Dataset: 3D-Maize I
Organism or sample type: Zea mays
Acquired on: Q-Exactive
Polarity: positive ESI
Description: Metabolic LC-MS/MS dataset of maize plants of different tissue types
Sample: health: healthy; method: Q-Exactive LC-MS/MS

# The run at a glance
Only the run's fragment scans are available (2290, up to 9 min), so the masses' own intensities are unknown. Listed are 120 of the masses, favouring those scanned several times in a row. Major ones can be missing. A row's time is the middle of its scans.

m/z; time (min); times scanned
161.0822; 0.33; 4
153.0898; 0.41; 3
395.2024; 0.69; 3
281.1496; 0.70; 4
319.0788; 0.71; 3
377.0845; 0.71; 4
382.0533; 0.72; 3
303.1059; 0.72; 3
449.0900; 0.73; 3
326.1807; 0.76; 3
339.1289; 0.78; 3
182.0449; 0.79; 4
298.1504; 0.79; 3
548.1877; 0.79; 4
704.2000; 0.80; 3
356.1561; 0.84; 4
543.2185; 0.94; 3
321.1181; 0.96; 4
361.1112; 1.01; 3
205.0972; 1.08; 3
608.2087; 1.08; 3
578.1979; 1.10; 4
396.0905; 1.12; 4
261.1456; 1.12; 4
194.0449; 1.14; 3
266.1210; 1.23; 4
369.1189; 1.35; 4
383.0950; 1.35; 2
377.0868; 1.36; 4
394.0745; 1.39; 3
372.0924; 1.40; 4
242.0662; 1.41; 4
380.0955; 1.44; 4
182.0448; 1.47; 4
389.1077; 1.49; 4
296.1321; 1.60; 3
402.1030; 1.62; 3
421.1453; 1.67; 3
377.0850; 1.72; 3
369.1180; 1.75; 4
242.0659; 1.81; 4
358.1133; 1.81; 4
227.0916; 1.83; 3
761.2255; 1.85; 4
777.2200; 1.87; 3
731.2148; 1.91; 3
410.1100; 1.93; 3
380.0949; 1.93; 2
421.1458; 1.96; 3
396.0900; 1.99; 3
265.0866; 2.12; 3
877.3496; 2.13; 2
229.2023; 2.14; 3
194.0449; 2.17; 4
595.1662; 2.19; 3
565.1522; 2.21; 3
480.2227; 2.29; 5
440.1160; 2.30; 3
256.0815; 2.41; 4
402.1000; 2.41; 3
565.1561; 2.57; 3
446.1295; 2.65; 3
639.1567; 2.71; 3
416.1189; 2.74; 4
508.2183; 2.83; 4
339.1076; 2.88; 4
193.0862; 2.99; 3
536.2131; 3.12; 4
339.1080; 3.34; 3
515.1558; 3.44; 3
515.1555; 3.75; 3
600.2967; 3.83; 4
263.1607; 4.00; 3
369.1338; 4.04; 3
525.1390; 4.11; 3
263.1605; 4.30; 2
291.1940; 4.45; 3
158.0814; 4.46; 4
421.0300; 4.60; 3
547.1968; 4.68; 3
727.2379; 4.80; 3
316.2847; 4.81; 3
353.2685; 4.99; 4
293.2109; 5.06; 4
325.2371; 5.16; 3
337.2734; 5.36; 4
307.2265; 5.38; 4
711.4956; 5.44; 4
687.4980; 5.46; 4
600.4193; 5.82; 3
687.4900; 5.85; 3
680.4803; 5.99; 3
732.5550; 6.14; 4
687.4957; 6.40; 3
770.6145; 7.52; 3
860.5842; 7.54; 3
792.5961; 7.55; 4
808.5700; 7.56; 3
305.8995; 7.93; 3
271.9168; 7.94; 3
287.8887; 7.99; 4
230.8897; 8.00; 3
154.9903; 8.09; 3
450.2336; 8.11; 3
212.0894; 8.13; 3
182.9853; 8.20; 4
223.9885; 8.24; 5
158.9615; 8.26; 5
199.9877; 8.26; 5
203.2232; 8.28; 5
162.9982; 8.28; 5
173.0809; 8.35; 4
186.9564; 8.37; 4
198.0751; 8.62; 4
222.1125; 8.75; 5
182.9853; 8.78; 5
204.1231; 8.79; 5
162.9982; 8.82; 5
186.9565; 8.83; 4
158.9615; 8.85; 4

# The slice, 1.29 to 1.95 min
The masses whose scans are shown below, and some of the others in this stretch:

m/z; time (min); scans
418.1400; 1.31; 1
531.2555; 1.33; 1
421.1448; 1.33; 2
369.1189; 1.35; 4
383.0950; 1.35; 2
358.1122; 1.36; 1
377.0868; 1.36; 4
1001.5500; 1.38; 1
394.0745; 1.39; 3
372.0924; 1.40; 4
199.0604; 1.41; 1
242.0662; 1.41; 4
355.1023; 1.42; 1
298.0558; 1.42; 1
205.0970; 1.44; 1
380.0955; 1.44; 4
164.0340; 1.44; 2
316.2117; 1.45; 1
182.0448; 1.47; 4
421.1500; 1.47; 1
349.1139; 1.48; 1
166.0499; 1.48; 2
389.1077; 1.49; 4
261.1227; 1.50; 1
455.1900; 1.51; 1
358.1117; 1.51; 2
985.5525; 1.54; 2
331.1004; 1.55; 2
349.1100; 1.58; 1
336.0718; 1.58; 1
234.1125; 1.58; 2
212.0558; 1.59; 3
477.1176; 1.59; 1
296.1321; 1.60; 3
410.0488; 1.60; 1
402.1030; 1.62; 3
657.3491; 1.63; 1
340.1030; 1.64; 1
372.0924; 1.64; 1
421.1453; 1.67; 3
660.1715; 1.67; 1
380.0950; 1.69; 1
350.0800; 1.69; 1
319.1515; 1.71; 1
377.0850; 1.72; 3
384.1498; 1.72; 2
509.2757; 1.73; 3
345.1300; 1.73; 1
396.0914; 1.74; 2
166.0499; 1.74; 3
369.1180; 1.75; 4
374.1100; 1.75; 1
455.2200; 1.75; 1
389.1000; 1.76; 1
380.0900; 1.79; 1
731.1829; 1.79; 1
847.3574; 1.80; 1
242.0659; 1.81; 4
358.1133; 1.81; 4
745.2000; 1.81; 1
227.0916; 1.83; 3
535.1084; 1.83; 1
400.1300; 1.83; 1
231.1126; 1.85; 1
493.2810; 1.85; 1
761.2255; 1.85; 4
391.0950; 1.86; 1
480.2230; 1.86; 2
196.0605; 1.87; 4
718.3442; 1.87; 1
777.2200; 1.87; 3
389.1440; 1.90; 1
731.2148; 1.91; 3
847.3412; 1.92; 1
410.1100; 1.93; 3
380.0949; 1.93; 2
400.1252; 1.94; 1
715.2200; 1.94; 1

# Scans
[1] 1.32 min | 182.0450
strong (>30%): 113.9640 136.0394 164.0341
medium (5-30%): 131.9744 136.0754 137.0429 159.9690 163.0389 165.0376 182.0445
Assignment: Likely DIBOA, O=C1C(O)Oc2ccccc2N1O (C8H7NO4, [M+H]+). (p = 0.75).
Peaks:
- 182.0445: C8H8NO4+ (precursor)
- 164.0341: C8H6NO3+
- 136.0394: C7H6NO2+
Ranked candidates for C8H7NO4 [M+H]+:
- DIBOA, O=C1C(O)Oc2ccccc2N1O: 0.75
- O=C1Nc2ccc(O)cc2OC1O: 0.04
- none of these: 0.21

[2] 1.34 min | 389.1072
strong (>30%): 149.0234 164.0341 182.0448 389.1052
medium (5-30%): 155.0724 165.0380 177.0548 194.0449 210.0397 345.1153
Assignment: No annotation.

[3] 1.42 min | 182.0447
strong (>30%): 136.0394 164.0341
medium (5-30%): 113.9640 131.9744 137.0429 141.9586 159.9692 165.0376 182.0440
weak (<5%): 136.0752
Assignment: Likely DIBOA, O=C1C(O)Oc2ccccc2N1O (C8H7NO4, [M+H]+). (p = 0.76).
Peaks:
- 182.0440: C8H8NO4+ (precursor)
- 164.0341: C8H6NO3+
- 136.0394: C7H6NO2+
Ranked candidates for C8H7NO4 [M+H]+:
- DIBOA, O=C1C(O)Oc2ccccc2N1O: 0.76
- O=C1Nc2ccc(O)cc2OC1O: 0.04
- none of these: 0.20

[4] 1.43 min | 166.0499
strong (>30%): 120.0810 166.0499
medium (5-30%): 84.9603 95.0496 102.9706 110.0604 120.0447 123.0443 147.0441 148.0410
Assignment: Best ion formula, uncertain: C8H8NO3+. May be an in-source fragment.

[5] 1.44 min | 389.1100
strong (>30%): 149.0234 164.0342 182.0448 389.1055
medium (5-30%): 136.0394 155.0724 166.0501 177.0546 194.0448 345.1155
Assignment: Unassigned.

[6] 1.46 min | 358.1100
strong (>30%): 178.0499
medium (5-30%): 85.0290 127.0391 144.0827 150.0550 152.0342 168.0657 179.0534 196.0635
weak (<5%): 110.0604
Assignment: Fragments with one fitting formula: 127.0391 C6H7O3+, 85.0290 C4H5O2+.

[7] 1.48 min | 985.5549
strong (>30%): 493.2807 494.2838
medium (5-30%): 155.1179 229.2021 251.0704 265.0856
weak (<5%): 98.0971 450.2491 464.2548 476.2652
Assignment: Best ion formula, uncertain: C56H73N8O8+. (p = 0.62).
Peaks:
- 464.2548: C27H34N3O4+
- 251.0704: C16H11O3+
- 229.2021: C11H25N4O+
- 155.1179: C8H15N2O+
- 98.0971: C6H12N+

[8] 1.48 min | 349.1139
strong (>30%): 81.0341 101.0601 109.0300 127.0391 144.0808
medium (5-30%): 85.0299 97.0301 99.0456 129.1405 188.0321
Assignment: Fragments with one fitting formula: 144.0808 C10H10N+, 127.0391 C6H7O3+, 101.0601 C5H9O2+, 81.0341 C5H5O+.

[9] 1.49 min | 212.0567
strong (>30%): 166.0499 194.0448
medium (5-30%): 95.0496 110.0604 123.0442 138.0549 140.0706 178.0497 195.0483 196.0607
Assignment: [M+H]+ of C9H9NO5; best candidate, uncertain: DIMBOA, COc1ccc2c(c1)OC(O)C(=O)N2O. (p = 0.56).
Peaks:
- 194.0448: C9H8NO4+
- 166.0499: C8H8NO3+
- 140.0706: C7H10NO2+
- 138.0549: C7H8NO2+
- 123.0442: C7H7O2+
- 110.0604: C6H8NO+
- 95.0496: C6H7O+
Ranked candidates for C9H9NO5 [M+H]+:
- DIMBOA, COc1ccc2c(c1)OC(O)C(=O)N2O: 0.56
- N-hydroxy-N-(2-hydroxy-4-methoxyphenyl)-2-oxoacetamide, COc1ccc(N(O)C(=O)C=O)c(O)c1: 0.04
- none of these: 0.40

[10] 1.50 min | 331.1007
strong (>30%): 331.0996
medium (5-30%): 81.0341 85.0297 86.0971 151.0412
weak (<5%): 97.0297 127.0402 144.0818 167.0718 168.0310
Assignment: Fragments with one fitting formula: 86.0971 C5H12N+, 81.0341 C5H5O+. Commonly read as 86.0971 (leucine or isoleucine immonium), though other structures fit.

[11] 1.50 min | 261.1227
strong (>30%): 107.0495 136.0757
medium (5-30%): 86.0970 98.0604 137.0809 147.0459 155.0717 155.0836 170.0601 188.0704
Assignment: Losses from the precursor: C3H9NO2 to 170.0601. Fragments with one fitting formula: 136.0757 C8H10NO+, 107.0495 C7H7O+, 98.0604 C5H8NO+, 86.0970 C5H12N+. Commonly read as 136.0757 (tyrosine immonium), 86.0970 (leucine or isoleucine immonium), though other structures fit. Tentative formulas, best first: C14H17N2O3+, score 0.19. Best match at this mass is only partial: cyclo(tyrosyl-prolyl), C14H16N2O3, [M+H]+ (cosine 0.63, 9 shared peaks).

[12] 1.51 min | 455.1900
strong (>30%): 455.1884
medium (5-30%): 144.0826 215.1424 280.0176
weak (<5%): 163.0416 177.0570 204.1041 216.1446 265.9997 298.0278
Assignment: Best ion formula, uncertain: C20H32NaO10+. Another ion of the same compound would help confirm this.

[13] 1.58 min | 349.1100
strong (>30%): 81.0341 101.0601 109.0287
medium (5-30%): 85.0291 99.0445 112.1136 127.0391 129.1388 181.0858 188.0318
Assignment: Fragments with one fitting formula: 129.1388 C7H17N2+, 127.0391 C6H7O3+, 109.0287 C6H5O2+, 101.0601 C5H9O2+, 99.0445 C5H7O2+, 85.0291 C4H5O2+, 81.0341 C5H5O+.

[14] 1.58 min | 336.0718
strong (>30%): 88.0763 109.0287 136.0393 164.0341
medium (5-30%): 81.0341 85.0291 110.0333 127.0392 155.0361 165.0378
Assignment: Fragments with one fitting formula: 127.0392 C6H7O3+, 109.0287 C6H5O2+, 88.0763 C4H10NO+, 85.0291 C4H5O2+, 81.0341 C5H5O+.

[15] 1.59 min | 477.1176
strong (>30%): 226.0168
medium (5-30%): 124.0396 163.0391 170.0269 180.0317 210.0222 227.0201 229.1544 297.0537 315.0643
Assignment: C18H25N2O11S+; most likely C18H24N2O11S as [M+H]+. No structure assigned. (p = 0.73).
Peaks:
- 315.0643: C12H15N2O6S+
- 297.0537: C12H13N2O5S+
- 229.1544: C11H21N2O3+
- 226.0168: C9H8NO4S+
- 210.0222: C9H8NO3S+
- 170.0269: C7H8NO2S+
- 163.0391: C9H7O3+
- 124.0396: C6H6NO2+

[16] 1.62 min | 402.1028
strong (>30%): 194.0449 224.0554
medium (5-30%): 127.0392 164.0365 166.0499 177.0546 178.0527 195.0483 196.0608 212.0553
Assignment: Fragments with one fitting formula: 127.0392 C6H7O3+. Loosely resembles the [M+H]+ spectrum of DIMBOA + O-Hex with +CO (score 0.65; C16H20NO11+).

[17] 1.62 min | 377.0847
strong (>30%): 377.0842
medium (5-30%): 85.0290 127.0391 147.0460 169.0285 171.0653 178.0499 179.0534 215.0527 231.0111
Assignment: Best ion formula, uncertain: C16H18NaO9+. (p = 0.79).
Peaks:
- 377.0842: C16H18NaO9+ (precursor)
- 231.0111: C6H8NaO8+
- 215.0527: C7H12NaO6+
- 171.0653: C8H11O4+
- 127.0391: C6H7O3+
- 85.0290: C4H5O2+
Ranked candidates for C16H18O9 [M+Na]+:
- Chlorogenic Acid, O=C(C=Cc1ccc(O)c(O)c1)OC1CC(O)(C(=O)O)CC(O)C1O: 0.13
- O=C(C=Cc1ccc(O)c(O)c1)OC1CC(O)CC(O)(C(=O)O)C1O: 0.04
- none of these: 0.83

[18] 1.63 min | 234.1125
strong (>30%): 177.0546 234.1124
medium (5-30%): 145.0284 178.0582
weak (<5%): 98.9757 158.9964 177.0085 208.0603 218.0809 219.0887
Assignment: Ion formula C13H16NO3+; adduct and structure open. (p = 1.00).
Peaks:
- 234.1124: C13H16NO3+ (precursor)
- 177.0546: C10H9O3+
- 145.0284: C9H5O2+

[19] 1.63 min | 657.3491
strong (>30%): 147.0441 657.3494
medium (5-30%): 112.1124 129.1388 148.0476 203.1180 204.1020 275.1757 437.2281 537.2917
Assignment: Best ion formula, uncertain: C34H49N4O9+. (p = 0.74).
Peaks:
- 657.3494: C34H49N4O9+ (precursor)
- 537.2917: C26H41N4O8+
- 437.2281: C22H33N2O7+
- 275.1757: C16H23N2O2+
- 204.1020: C12H14NO2+
- 203.1180: C12H15N2O+
- 147.0441: C9H7O2+
- 129.1388: C7H17N2+
- 112.1124: C7H14N+
Ranked candidates for C34H48N4O9 [M+H]+:
- O=C1CC(c2ccc(O)cc2)NCCCNCCCCN(C(=O)C=Cc2ccc(OC3OC(CO)C(O)C(O)C3O)cc2)CCCN1 (in silico): 0.11
- O=C1CC(c2ccc(OC3OC(CO)C(O)C(O)C3O)cc2)NCCCNCCCCN(C(=O)C=Cc2ccc(O)cc2)CCCN1 (in silico): 0.03
- none of these: 0.86

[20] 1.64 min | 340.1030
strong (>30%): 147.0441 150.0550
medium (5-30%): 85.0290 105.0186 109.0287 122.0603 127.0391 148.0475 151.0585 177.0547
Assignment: Ion formula C15H18NO8+; adduct and structure open. Another ion of the same compound would help confirm this. (p = 0.95).
Peaks:
- 177.0547: C10H9O3+
- 150.0550: C8H8NO2+
- 147.0441: C9H7O2+
- 127.0391: C6H7O3+
- 122.0603: C7H8NO+
- 109.0287: C6H5O2+
- 105.0186: C3H5O4+
- 85.0290: C4H5O2+

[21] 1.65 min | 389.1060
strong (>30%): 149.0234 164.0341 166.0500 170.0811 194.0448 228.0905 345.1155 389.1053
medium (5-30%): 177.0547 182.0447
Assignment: Ion formula C14H22NaO11+; adduct and structure open. Another ion of the same compound would help confirm this. Some main peaks are unassigned, so the spectrum may be mixed.

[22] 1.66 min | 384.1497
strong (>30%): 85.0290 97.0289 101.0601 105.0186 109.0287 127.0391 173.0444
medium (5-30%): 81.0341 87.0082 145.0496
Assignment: C14H26NO11+; most likely C14H22O11 as [M+NH4]+. No structure assigned. (p = 0.99).
Peaks:
- 173.0444: C7H9O5+
- 145.0496: C6H9O4+
- 127.0391: C6H7O3+
- 109.0287: C6H5O2+
- 105.0186: C3H5O4+
- 101.0601: C5H9O2+
- 97.0289: C5H5O2+
- 87.0082: C3H3O3+
- 85.0290: C4H5O2+
- 81.0341: C5H5O+

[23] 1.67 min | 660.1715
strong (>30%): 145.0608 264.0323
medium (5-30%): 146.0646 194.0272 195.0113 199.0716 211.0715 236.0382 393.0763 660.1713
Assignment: C26H34N3O15S+; most likely C26H33N3O15S as [M+H]+. No structure assigned. (p = 0.87). Likely class: Carboxylic acids and derivatives.
Peaks:
- 660.1713: C26H34N3O15S+ (precursor)
- 393.0763: C17H17N2O7S+
- 236.0382: C11H10NO3S+
- 211.0715: C9H11N2O4+
- 199.0716: C8H11N2O4+
- 195.0113: C9H7O3S+
- 194.0272: C9H8NO2S+
- 145.0608: C5H9N2O3+

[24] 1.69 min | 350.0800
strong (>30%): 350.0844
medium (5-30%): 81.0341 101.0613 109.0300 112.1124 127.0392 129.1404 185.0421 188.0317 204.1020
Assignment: Fragments with one fitting formula: 127.0392 C6H7O3+, 112.1124 C7H14N+, 81.0341 C5H5O+.

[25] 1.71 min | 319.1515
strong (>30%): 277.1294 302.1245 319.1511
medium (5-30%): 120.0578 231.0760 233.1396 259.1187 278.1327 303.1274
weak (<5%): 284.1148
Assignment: Best ion formula, uncertain: C14H19N6O3+. (p = 0.77).
Peaks:
- 319.1511: C14H19N6O3+ (precursor)
- 302.1245: C14H16N5O3+
- 284.1148: C14H14N5O2+
- 277.1294: C13H17N4O3+
- 259.1187: C13H15N4O2+
- 233.1396: C12H17N4O+

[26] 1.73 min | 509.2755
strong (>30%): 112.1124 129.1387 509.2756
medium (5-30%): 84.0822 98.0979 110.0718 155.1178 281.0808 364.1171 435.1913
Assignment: C28H37N4O5+; most likely C28H36N4O5 as [M+H]+. No structure assigned. (p = 0.80).
Peaks:
- 509.2756: C28H37N4O5+ (precursor)
- 435.1913: C25H27N2O5+
- 364.1171: C19H16N4O4+•
- 281.0808: C17H13O4+
- 155.1178: C8H15N2O+
- 129.1387: C7H17N2+
- 112.1124: C7H14N+
- 110.0718: C5H8N3+

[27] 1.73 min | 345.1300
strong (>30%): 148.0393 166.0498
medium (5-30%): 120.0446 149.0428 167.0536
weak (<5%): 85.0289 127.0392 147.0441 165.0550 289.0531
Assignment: Level 3: related to the [M+NH4]+ ion of 3-[4-[(2S,3R,4S,5S,6R)-3,4,5-trihydroxy-6-(hydroxymethyl)oxan-2-yl]oxyphenyl]prop-2-enoic acid, O=C(O)C=Cc1ccc(OC2OC(CO)C(O)C(O)C2O)cc1, with +N -CH (+0.9952 Da). So [M+NH4]+ of C14H17NO8. Treat the relationship as a lead only.
Peaks:
- 166.0498: C8H8NO3+
- 165.0550: C9H9O3+
- 148.0393: C8H6NO2+
- 147.0441: C9H7O2+
- 127.0392: C6H7O3+
- 120.0446: C7H6NO+
- 85.0289: C4H5O2+

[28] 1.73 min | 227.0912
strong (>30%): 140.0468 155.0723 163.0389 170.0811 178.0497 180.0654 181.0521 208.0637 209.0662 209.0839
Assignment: C11H15O5+; most likely C11H14O5 as [M+H]+. No structure assigned. Some main peaks are unassigned, so the spectrum may be mixed.

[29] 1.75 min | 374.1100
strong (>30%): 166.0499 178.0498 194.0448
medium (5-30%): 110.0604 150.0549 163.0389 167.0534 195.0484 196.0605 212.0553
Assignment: DIMBOA + O-Hex, COc1ccc2c(c1)OC(OC1OC(CO)C(O)C(O)C1O)C(=O)N2O or a close isomer (C15H19NO10, [M+H]+). (p = 0.94).
Peaks:
- 212.0553: C9H10NO5+
- 196.0605: C9H10NO4+
- 194.0448: C9H8NO4+
- 178.0498: C9H8NO3+
- 166.0499: C8H8NO3+
- 163.0389: C9H7O3+
- 150.0549: C8H8NO2+
- 110.0604: C6H8NO+

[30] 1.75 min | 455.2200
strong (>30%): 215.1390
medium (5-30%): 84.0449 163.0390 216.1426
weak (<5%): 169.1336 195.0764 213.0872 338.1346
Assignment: Fragments with one fitting formula: 84.0449 C4H6NO+. Tentative formulas, best first: C22H35N2O6S+, score 0.09.

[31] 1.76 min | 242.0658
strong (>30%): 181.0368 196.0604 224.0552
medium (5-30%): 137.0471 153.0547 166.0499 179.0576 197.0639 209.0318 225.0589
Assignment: Ion formula C10H12NO6+; adduct and structure open. (p = 1.00).
Peaks:
- 224.0552: C10H10NO5+
- 209.0318: C9H7NO5+•
- 196.0604: C9H10NO4+
- 181.0368: C8H7NO4+•
- 179.0576: C9H9NO3+•
- 166.0499: C8H8NO3+
- 153.0547: C8H9O3+
- 137.0471: C7H7NO2+•

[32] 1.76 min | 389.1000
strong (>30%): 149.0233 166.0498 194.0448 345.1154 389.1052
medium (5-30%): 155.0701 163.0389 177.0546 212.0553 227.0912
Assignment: Unassigned.

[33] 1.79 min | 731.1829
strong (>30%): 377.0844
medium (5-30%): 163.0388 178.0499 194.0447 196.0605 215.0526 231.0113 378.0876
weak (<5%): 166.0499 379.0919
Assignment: Best ion formula, uncertain: C32H36NaO18+. Another ion of the same compound would help confirm this. (p = 0.73).
Peaks:
- 377.0844: C16H18NaO9+
- 231.0113: C6H8NaO8+
- 215.0526: C7H12NaO6+
- 163.0388: C9H7O3+

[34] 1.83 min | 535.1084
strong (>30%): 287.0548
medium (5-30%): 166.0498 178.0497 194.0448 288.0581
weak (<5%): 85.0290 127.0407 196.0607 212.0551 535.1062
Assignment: Ion formula C24H23O14+; adduct and structure open. This scan alone may not settle the call. (p = 0.98).
Peaks:
- 535.1062: C24H23O14+ (precursor)
- 287.0548: C15H11O6+

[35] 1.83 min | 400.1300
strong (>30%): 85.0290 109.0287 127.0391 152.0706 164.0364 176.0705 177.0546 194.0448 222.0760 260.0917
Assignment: Fragments with one fitting formula: 127.0391 C6H7O3+, 109.0287 C6H5O2+, 85.0290 C4H5O2+. Tentative formulas, best first: C23H18N3O4+, score 0.10; C20H19FN3O5+, score 0.09.

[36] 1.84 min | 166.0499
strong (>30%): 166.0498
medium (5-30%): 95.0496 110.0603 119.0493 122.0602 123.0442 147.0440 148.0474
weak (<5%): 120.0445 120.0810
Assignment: Ion formula C8H8NO3+; adduct and structure open. May be an in-source fragment.

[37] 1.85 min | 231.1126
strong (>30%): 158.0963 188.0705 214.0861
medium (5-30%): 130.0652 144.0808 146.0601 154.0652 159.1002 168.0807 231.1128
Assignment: Level 2: Tetrahydroharman-3-carboxylic acid | C13H14N2O2 | [M+H]+ | CC1NC(C(=O)O)Cc2c1[nH]c1ccccc21.
Peaks:
- 231.1128: C13H15N2O2+ (precursor)
- 214.0861: C13H12NO2+
- 188.0705: C11H10NO2+
- 168.0807: C12H10N+
- 158.0963: C11H12N+
- 154.0652: C11H8N+
- 146.0601: C9H8NO+
- 144.0808: C10H10N+
- 130.0652: C9H8N+ indolylmethyl (quinolinium)

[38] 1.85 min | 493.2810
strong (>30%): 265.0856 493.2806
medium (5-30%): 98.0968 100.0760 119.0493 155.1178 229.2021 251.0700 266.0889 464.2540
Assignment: Tentatively O=C1C2c3cc(ccc3OC2c2ccc(O)cc2)C2CC(O)=NCCCN1CCCCNCCCN2 or a related isomer (C28H36N4O4, [M+H]+). (p = 0.52).
Peaks:
- 493.2806: C28H37N4O4+ (precursor)
- 464.2540: C27H34N3O4+
- 229.2021: C11H25N4O+
- 155.1178: C8H15N2O+
- 119.0493: C8H7O+
- 100.0760: C5H10NO+
- 98.0968: C6H12N+
Ranked candidates for C28H36N4O4 [M+H]+:
- O=C1C2c3cc(ccc3OC2c2ccc(O)cc2)C2CC(O)=NCCCN1CCCCNCCCN2: 0.35
- O=C1CC2NCCCNCCCCN(CCCN1)C(=O)C=Cc1ccc(O)c(c1)Oc1ccc2cc1: 0.12
- O=C1CC2NCCCNCCCCN(CCCN1)C(=O)C1c3c(cccc32)OC1c1ccc(O)cc1: 0.11
- O=C1CC2NCCCCNCCCN(CCCN1)C(=O)C1c3cc2ccc3OC1c1ccc(O)cc1: 0.06
- none of these: 0.36

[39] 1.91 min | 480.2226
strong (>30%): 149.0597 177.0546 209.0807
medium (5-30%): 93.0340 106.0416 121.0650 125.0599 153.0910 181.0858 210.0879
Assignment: C24H34NO9+; most likely C24H30O9 as [M+NH4]+. No structure assigned. (p = 0.96).
Peaks:
- 209.0807: C11H13O4+
- 181.0858: C10H13O3+
- 177.0546: C10H9O3+
- 153.0910: C9H13O2+
- 149.0597: C9H9O2+
- 125.0599: C7H9O2+
- 121.0650: C8H9O+
- 93.0340: C6H5O+

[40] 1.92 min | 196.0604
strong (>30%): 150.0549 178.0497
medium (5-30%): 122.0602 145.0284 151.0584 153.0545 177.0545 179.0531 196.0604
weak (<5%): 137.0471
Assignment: Ion formula C9H10NO4+; adduct and structure open. (p = 1.00).
Peaks:
- 196.0604: C9H10NO4+ (precursor)
- 178.0497: C9H8NO3+
- 153.0545: C8H9O3+
- 150.0549: C8H8NO2+
- 122.0602: C7H8NO+

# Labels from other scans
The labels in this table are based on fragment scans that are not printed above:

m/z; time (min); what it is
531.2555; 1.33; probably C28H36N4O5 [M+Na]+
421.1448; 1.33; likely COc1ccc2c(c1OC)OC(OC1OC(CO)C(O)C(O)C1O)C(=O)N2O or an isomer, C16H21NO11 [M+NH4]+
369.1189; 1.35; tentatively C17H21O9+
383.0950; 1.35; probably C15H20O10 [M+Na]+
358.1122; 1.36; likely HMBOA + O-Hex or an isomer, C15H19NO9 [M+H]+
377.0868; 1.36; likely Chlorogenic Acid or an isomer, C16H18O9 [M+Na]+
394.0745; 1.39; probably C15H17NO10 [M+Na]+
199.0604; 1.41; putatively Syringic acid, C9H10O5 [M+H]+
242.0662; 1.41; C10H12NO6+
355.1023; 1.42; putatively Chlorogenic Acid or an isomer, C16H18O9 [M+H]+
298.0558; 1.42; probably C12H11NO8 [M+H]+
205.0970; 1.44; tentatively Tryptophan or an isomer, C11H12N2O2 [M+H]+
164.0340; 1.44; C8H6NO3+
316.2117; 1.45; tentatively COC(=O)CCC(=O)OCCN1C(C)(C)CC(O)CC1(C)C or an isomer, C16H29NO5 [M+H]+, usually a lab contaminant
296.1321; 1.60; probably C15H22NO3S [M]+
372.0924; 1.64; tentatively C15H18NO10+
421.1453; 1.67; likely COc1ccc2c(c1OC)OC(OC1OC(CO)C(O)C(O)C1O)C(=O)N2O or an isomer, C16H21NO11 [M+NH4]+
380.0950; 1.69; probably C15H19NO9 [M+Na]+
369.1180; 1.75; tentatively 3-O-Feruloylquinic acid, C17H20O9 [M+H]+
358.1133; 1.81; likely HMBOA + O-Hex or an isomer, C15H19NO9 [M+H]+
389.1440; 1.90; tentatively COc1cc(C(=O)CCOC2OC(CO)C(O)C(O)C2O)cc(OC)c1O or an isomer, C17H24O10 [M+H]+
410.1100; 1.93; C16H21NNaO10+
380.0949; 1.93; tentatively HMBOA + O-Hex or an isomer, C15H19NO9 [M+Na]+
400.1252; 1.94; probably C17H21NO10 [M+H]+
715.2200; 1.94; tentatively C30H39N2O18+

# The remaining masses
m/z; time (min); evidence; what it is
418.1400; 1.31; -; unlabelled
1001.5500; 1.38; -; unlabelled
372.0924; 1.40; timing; probably [M+H]+ of the molecule that gives 394.0745 (C15H17NO10)
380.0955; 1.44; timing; probably [M+Na]+ of the molecule that gives 358.1122 (likely HMBOA + O-Hex or an isomer)
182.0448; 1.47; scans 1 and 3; likely DIBOA, C8H7NO4 [M+H]+
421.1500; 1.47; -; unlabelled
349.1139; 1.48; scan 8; unlabelled
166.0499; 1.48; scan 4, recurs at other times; tentatively C8H8NO3+ (perhaps background, or a peak's tail)
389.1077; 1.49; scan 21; probably C14H22NaO11+ (the spectrum may be mixed)
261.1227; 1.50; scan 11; unlabelled
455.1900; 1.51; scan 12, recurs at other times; tentatively C20H32NaO10+ (perhaps background, or a peak's tail)
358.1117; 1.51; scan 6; unlabelled
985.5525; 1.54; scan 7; tentatively C56H73N8O8+
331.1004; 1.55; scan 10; unlabelled
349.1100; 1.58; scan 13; unlabelled
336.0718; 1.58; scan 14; unlabelled
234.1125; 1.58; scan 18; C13H16NO3+
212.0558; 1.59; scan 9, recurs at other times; tentatively DIMBOA, C9H9NO5 [M+H]+ (perhaps background, or a peak's tail)
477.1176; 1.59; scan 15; probably C18H24N2O11S [M+H]+
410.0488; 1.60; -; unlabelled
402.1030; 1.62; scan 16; unlabelled
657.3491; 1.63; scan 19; tentatively C34H49N4O9+
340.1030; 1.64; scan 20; probably C15H18NO8+
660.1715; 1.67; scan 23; probably C26H33N3O15S [M+H]+
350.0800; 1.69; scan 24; unlabelled
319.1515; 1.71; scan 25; tentatively C14H19N6O3+
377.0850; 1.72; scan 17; tentatively C16H18NaO9+
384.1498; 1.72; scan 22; probably C14H22O11 [M+NH4]+
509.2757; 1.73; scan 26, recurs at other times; probably C28H36N4O5 [M+H]+ (perhaps background, or a peak's tail)
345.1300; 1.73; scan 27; probably C14H17NO8 [M+NH4]+
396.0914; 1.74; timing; probably [M+Na]+ of the molecule that gives 374.1100 (DIMBOA + O-Hex or an isomer)
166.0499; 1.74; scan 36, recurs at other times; probably C8H8NO3+ (perhaps background, or a peak's tail)
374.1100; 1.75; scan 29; DIMBOA + O-Hex or an isomer, C15H19NO10 [M+H]+
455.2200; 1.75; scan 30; unlabelled
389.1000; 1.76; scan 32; unlabelled
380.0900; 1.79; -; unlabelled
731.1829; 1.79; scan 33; tentatively C32H36NaO18+
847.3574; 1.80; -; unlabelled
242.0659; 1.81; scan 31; C10H12NO6+
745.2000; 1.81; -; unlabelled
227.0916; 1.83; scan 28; probably C11H14O5 [M+H]+ (the spectrum may be mixed)
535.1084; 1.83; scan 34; probably C24H23O14+
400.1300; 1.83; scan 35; unlabelled
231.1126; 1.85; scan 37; putatively Tetrahydroharman-3-carboxylic acid, C13H14N2O2 [M+H]+
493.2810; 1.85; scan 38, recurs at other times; tentatively O=C1C2c3cc(ccc3OC2c2ccc(O)cc2)C2CC(O)=NCCCN1CCCCNCCCN2 or an isomer, C28H36N4O4 [M+H]+ (perhaps background, or a peak's tail)
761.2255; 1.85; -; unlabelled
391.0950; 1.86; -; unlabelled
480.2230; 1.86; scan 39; probably C24H30O9 [M+NH4]+
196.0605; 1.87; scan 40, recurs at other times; C9H10NO4+ (perhaps background, or a peak's tail)
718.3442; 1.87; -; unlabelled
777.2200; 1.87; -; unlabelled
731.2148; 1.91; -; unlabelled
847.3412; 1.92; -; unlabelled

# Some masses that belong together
- At 1.36 min, 2 masses probably come from one molecule, likely HMBOA + O-Hex or an isomer (C15H19NO9): 358.1122 [M+H]+ and 380.0955 [M+Na]+.
- At 1.39 min, 2 masses probably come from one molecule, C15H17NO10: 394.0745 [M+Na]+ and 372.0924 [M+H]+.
- At 1.75 min, 2 masses probably come from one molecule, DIMBOA + O-Hex or an isomer (C15H19NO10): 374.1100 [M+H]+ and 396.0914 [M+Na]+.